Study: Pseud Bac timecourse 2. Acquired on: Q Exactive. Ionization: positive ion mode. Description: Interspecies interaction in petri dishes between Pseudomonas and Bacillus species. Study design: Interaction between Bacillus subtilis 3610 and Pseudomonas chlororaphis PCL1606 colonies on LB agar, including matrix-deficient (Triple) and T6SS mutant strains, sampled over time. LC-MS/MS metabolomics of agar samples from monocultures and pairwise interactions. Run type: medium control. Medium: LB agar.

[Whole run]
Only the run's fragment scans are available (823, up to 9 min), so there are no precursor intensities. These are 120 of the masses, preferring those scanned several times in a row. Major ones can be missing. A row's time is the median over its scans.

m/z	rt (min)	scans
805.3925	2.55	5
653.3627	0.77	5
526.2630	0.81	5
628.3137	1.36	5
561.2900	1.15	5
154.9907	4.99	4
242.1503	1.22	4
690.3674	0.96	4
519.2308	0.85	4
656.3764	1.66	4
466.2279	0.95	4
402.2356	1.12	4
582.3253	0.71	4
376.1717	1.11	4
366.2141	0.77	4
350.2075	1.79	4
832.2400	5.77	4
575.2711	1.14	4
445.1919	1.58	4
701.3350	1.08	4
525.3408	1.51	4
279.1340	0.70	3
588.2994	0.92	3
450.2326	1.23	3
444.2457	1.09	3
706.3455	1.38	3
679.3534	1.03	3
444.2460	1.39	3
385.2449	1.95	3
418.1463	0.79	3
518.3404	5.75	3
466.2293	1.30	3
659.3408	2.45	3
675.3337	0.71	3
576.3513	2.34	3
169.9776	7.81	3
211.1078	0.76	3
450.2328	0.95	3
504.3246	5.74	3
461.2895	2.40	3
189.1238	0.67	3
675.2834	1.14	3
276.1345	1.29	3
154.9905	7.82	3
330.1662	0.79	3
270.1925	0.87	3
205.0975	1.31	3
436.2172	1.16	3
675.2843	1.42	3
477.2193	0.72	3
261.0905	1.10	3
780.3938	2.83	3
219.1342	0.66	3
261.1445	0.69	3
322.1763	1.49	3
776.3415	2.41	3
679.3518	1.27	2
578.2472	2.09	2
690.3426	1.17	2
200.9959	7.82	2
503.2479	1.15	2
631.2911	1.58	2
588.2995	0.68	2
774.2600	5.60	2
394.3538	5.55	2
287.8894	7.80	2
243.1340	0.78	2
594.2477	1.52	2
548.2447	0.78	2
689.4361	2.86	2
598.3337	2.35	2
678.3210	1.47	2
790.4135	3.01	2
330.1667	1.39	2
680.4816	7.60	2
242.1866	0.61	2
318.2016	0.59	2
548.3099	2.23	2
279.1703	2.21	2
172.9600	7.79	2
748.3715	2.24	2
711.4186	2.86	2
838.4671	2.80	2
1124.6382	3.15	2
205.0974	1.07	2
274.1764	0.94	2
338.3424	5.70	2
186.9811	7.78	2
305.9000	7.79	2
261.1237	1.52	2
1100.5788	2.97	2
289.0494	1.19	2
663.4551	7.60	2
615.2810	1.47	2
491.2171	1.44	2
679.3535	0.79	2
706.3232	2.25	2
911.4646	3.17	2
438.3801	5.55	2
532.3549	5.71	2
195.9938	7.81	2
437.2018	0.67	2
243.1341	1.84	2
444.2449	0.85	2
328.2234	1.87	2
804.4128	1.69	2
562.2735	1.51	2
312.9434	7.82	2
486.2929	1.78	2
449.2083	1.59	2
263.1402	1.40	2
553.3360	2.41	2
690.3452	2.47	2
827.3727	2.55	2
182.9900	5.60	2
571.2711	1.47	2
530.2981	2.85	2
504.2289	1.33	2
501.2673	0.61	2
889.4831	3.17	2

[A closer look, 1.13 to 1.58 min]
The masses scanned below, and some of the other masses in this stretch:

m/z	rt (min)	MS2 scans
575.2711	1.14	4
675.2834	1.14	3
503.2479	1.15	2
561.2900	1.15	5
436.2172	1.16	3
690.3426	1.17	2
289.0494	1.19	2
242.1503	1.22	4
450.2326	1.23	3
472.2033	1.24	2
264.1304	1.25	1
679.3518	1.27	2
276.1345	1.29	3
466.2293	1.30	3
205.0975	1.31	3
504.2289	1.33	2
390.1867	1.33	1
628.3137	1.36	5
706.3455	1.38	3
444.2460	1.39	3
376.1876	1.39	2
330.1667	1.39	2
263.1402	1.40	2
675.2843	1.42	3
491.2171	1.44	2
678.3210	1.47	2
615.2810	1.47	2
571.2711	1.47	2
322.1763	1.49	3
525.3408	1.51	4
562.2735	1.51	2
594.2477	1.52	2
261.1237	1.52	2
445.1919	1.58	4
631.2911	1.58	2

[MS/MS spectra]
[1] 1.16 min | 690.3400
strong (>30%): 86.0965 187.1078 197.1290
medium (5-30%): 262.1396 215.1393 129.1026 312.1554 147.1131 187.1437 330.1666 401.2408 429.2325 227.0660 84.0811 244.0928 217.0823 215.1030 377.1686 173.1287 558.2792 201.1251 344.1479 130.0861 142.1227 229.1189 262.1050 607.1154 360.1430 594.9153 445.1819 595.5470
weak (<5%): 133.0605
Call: Fragments with one fitting formula: 129.1026 C6H13N2O+, 86.0965 C5H12N+, 84.0811 C5H10N+.

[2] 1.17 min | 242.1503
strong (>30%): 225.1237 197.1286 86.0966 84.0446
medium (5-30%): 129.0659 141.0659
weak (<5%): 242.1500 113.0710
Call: Tentatively CC(C)CC1NC(=O)C(CCC(N)=O)NC1=O or a related isomer (C11H19N3O3, [M+H]+). Class: Carboxylic acids and derivatives.
Peaks: m/z 242.1500 C11H20N3O3+ precursor; m/z 225.1237 C11H17N2O3+ loss of NH3; m/z 197.1286 C10H17N2O2+ loss of CH3NO; m/z 141.0659 C6H9N2O2+; m/z 129.0659 C5H9N2O2+; m/z 86.0966 C5H12N+; m/z 84.0446 C4H6NO+

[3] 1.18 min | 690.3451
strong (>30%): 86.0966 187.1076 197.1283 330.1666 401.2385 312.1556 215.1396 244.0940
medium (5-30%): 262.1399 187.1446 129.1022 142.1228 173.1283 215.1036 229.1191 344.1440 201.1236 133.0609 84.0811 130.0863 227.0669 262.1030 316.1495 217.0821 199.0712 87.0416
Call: Fragments with one fitting formula: 86.0966 C5H12N+, 84.0811 C5H10N+.

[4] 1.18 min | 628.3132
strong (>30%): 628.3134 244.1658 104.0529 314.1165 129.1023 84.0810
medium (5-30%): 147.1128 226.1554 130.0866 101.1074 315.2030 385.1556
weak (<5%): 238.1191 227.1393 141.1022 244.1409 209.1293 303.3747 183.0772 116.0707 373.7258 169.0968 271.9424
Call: Ion C27H46N7O8S+, likely [M+H]+ of C27H45N7O8S; structure open. Class: Polypeptides.
Peaks: m/z 628.3134 C27H46N7O8S+ precursor; m/z 385.1556 C16H25N4O5S+; m/z 315.2030 C14H27N4O4+; m/z 244.1658 C11H22N3O3+; m/z 238.1191 C11H16N3O3+; m/z 227.1393 C11H19N2O3+; m/z 226.1554 C11H20N3O2+; m/z 147.1128 C6H15N2O2+; m/z 141.1022 C7H13N2O+; m/z 130.0866 C6H12NO2+; m/z 129.1023 C6H13N2O+; m/z 104.0529 C4H10NS+; m/z 101.1074 C5H13N2+; m/z 84.0810 C5H10N+
Structure candidates for C27H45N7O8S [M+H]+, most likely first: 0.14 CSCCC(NC(=O)C(C)NC(=O)C1CCC(=O)N1)C(=O)NC(C)C(=O)N1CCCC1C(=O)NC(CCCCN)C(=O)O (in silico); 0.86 other

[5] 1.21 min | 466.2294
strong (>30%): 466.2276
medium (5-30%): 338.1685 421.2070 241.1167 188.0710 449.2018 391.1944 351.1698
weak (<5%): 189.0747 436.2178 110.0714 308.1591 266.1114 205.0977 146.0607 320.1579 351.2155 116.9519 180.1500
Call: Ion C19H33N5NaO7+, likely [M+Na]+ of C19H33N5O7; structure open. A better scan would help confirm this.
Peaks: m/z 466.2276 C19H33N5NaO7+ precursor; m/z 449.2018 C19H30N4NaO7+ loss of NH3; m/z 436.2178 C18H31N5NaO6+ loss of CH2O; m/z 421.2070 C18H30N4NaO6+ loss of CH3NO; m/z 391.1944 C17H28N4NaO5+ loss of C2H5NO2; m/z 241.1167 C9H18N2NaO4+; m/z 188.0710 C11H10NO2+; m/z 180.1500 C10H18N3+; m/z 146.0607 C9H8NO+; m/z 110.0714 C5H8N3+

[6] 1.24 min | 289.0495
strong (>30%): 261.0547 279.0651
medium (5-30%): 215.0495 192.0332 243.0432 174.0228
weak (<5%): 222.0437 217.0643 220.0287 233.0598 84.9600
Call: Losses from the precursor: CO to 261.0547, C2H2O3 to 215.0495.

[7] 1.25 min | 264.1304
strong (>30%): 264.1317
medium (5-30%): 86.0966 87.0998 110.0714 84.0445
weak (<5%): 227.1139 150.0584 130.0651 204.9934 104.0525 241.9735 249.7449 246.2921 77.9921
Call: Elutes with scan 2, and together they fit one molecule, C11H19N3O3, as [M+H]+ there and [M+Na]+ here. Tentatively CC(C)CC1NC(=O)C(CCC(N)=O)NC1=O or a related isomer (C11H19N3O3, [M+Na]+). Class: Carboxylic acids and derivatives. This ion alone may not settle the call.
Peaks: m/z 264.1317 C11H19N3NaO3+ precursor; m/z 130.0651 C9H8N+; m/z 110.0714 C5H8N3+; m/z 86.0966 C5H12N+; m/z 84.0445 C4H6NO+

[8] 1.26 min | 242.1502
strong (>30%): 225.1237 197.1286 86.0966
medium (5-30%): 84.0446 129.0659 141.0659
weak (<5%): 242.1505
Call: Tentatively CC(C)CC1NC(=O)C(CCC(N)=O)NC1=O or a related isomer (C11H19N3O3, [M+H]+). Class: Carboxylic acids and derivatives.
Peaks: m/z 242.1505 C11H20N3O3+ precursor; m/z 225.1237 C11H17N2O3+ loss of NH3; m/z 197.1286 C10H17N2O2+ loss of CH3NO; m/z 141.0659 C6H9N2O2+; m/z 129.0659 C5H9N2O2+; m/z 86.0966 C5H12N+; m/z 84.0446 C4H6NO+

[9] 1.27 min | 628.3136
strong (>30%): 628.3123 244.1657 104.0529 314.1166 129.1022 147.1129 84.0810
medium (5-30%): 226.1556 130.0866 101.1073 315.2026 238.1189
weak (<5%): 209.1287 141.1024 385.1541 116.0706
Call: Ion C27H46N7O8S+, likely [M+H]+ of C27H45N7O8S; structure open. Class: Polypeptides.
Peaks: m/z 628.3123 C27H46N7O8S+ precursor; m/z 315.2026 C14H27N4O4+; m/z 244.1657 C11H22N3O3+; m/z 238.1189 C11H16N3O3+; m/z 226.1556 C11H20N3O2+; m/z 209.1287 C11H17N2O2+; m/z 147.1129 C6H15N2O2+; m/z 130.0866 C6H12NO2+; m/z 129.1022 C6H13N2O+; m/z 104.0529 C4H10NS+; m/z 101.1073 C5H13N2+; m/z 84.0810 C5H10N+
Structure candidates for C27H45N7O8S [M+H]+, most likely first: 0.14 CSCCC(NC(=O)C(C)NC(=O)C1CCC(=O)N1)C(=O)NC(C)C(=O)N1CCCC1C(=O)NC(CCCCN)C(=O)O (in silico); 0.86 other

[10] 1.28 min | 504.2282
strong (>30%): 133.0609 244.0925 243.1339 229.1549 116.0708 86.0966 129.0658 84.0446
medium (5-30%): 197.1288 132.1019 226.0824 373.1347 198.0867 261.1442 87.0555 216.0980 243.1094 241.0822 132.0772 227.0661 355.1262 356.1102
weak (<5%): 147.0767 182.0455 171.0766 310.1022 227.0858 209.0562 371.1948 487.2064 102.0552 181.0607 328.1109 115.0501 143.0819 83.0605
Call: Ion C20H34N5O10+, likely [M+H]+ of C20H33N5O10; structure open. A better scan would help confirm this.
Peaks: m/z 373.1347 C14H21N4O8+; m/z 356.1102 C14H18N3O8+; m/z 355.1262 C14H19N4O7+; m/z 261.1442 C11H21N2O5+; m/z 244.0925 C9H14N3O5+; m/z 243.1339 C11H19N2O4+; m/z 243.1094 C9H15N4O4+; m/z 241.0822 C10H13N2O5+; m/z 229.1549 C11H21N2O3+; m/z 227.0661 C9H11N2O5+; m/z 226.0824 C9H12N3O4+; m/z 216.0980 C8H14N3O4+; m/z 198.0867 C8H12N3O3+; m/z 197.1288 C10H17N2O2+; m/z 171.0766 C7H11N2O3+; m/z 147.0767 C5H11N2O3+; m/z 133.0609 C4H9N2O3+; m/z 132.1019 C6H14NO2+; m/z 132.0772 C4H10N3O2+; m/z 129.0658 C5H9N2O2+; m/z 116.0708 C5H10NO2+; m/z 87.0555 C3H7N2O+; m/z 86.0966 C5H12N+; m/z 84.0446 C4H6NO+

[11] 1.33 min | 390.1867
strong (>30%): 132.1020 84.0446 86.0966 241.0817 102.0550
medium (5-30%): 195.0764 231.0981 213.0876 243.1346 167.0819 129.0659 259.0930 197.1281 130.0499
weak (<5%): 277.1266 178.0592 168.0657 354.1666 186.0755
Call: Tentatively Glu-Glu-Leu, CC(C)CC(NC(=O)C(CCC(=O)O)NC(=O)C(N)CCC(=O)O)C(=O)O or a related isomer (C16H27N3O8, [M+H]+). Class: Polypeptides.
Peaks: m/z 259.0930 C10H15N2O6+; m/z 243.1346 C11H19N2O4+; m/z 241.0817 C10H13N2O5+; m/z 231.0981 C9H15N2O5+; m/z 213.0876 C9H13N2O4+; m/z 197.1281 C10H17N2O2+; m/z 195.0764 C9H11N2O3+; m/z 167.0819 C8H11N2O2+; m/z 132.1020 C6H14NO2+; m/z 130.0499 C5H8NO3+; m/z 129.0659 C5H9N2O2+; m/z 102.0550 C4H8NO2+; m/z 86.0966 C5H12N+; m/z 84.0446 C4H6NO+
Structure candidates for C16H27N3O8 [M+H]+, most likely first: 0.34 Glu-Glu-Leu, CC(C)CC(NC(=O)C(CCC(=O)O)NC(=O)C(N)CCC(=O)O)C(=O)O; 0.10 Glu-Glu-Ile, CCC(C)C(NC(=O)C(CCC(=O)O)NC(=O)C(N)CCC(=O)O)C(=O)O; 0.56 other

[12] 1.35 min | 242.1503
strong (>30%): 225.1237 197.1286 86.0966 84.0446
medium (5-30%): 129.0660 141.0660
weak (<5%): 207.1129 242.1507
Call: Tentatively CC(C)CC1NC(=O)C(CCC(N)=O)NC1=O or a related isomer (C11H19N3O3, [M+H]+). Class: Carboxylic acids and derivatives.
Peaks: m/z 242.1507 C11H20N3O3+ precursor; m/z 225.1237 C11H17N2O3+ loss of NH3; m/z 197.1286 C10H17N2O2+ loss of CH3NO; m/z 141.0660 C6H9N2O2+; m/z 129.0660 C5H9N2O2+; m/z 86.0966 C5H12N+; m/z 84.0446 C4H6NO+

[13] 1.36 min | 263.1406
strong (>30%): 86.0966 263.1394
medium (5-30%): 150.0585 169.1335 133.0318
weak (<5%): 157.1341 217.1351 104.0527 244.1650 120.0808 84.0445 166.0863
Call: Fragments with one fitting formula: 86.0966 C5H12N+. Formula candidates: C14H19N2O3+ 0.41.

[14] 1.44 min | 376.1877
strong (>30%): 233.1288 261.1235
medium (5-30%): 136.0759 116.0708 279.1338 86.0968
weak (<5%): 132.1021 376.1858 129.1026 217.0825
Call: Likely Pro-Tyr-Pro, O=C(NC(Cc1ccc(O)cc1)C(=O)N1CCCC1C(=O)O)C1CCCN1 or a close isomer (C19H25N3O5, [M+H]+).
Peaks: m/z 376.1858 C19H26N3O5+ precursor; m/z 279.1338 C14H19N2O4+ loss of C5H7NO; m/z 261.1235 C14H17N2O3+; m/z 233.1288 C13H17N2O2+; m/z 136.0759 C8H10NO+; m/z 132.1021 C6H14NO2+; m/z 116.0708 C5H10NO2+; m/z 86.0968 C5H12N+

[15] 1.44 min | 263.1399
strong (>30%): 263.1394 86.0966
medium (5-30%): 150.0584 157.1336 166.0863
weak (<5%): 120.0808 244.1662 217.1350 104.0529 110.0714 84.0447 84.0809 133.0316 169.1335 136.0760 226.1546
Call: Formula candidates: C14H19N2O3+ 0.89. If C14H19N2O3+: fragments: 217.1350 C13H17N2O+, 166.0863 C9H12NO2+, 120.0808 C8H10N+, 86.0966 C5H12N+, 84.0447 C4H6NO+.

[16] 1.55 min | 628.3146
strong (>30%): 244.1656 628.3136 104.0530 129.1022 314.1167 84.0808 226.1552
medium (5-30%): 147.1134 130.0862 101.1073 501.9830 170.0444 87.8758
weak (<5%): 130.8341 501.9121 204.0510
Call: Ion C27H46N7O8S+, likely [M+H]+ of C27H45N7O8S; structure open. Class: Polypeptides.
Peaks: m/z 628.3136 C27H46N7O8S+ precursor; m/z 244.1656 C11H22N3O3+; m/z 226.1552 C11H20N3O2+; m/z 170.0444 C7H8NO4+; m/z 147.1134 C6H15N2O2+; m/z 130.0862 C6H12NO2+; m/z 129.1022 C6H13N2O+; m/z 104.0530 C4H10NS+; m/z 101.1073 C5H13N2+; m/z 84.0808 C5H10N+
Structure candidates for C27H45N7O8S [M+H]+, most likely first: 0.14 CSCCC(NC(=O)C(C)NC(=O)C1CCC(=O)N1)C(=O)NC(C)C(=O)N1CCCC1C(=O)NC(CCCCN)C(=O)O (in silico); 0.86 other

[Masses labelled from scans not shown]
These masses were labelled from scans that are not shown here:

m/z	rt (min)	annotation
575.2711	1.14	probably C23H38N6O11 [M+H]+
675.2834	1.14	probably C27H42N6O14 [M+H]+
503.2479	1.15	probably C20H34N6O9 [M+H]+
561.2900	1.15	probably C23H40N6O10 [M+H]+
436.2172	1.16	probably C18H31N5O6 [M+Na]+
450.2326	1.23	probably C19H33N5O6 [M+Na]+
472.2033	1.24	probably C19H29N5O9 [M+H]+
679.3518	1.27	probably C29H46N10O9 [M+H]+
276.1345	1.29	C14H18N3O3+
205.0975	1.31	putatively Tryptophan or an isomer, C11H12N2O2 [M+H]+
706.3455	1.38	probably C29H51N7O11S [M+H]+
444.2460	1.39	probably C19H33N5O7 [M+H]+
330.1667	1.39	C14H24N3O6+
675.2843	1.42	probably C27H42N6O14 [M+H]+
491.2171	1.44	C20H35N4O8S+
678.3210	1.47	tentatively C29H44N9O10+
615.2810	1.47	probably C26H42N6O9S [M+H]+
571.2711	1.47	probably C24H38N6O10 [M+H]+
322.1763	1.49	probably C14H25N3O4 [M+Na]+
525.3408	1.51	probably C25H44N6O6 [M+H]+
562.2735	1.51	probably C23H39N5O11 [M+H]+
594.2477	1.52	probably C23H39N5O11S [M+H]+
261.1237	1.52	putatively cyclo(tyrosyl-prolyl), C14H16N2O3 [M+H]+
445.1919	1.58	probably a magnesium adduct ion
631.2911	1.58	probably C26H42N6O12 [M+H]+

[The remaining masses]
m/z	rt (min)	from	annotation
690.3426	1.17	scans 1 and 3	no label
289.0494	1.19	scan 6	no label
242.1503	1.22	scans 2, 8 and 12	tentatively CC(C)CC1NC(=O)C(CCC(N)=O)NC1=O or an isomer, C11H19N3O3 [M+H]+
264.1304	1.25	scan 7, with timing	probably [M+Na]+ of the molecule that gives 242.1503 (tentatively CC(C)CC1NC(=O)C(CCC(N)=O)NC1=O or an isomer)
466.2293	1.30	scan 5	probably C19H33N5O7 [M+Na]+
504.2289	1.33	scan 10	probably C20H33N5O10 [M+H]+
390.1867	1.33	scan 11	tentatively Glu-Glu-Leu or an isomer, C16H27N3O8 [M+H]+
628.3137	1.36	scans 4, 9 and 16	probably C27H45N7O8S [M+H]+
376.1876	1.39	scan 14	likely Pro-Tyr-Pro or an isomer, C19H25N3O5 [M+H]+
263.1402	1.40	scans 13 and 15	no label

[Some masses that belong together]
- At 1.22 min, 2 masses probably come from one molecule, tentatively CC(C)CC1NC(=O)C(CCC(N)=O)NC1=O or an isomer (C11H19N3O3): 242.1503 [M+H]+ and 264.1304 [M+Na]+.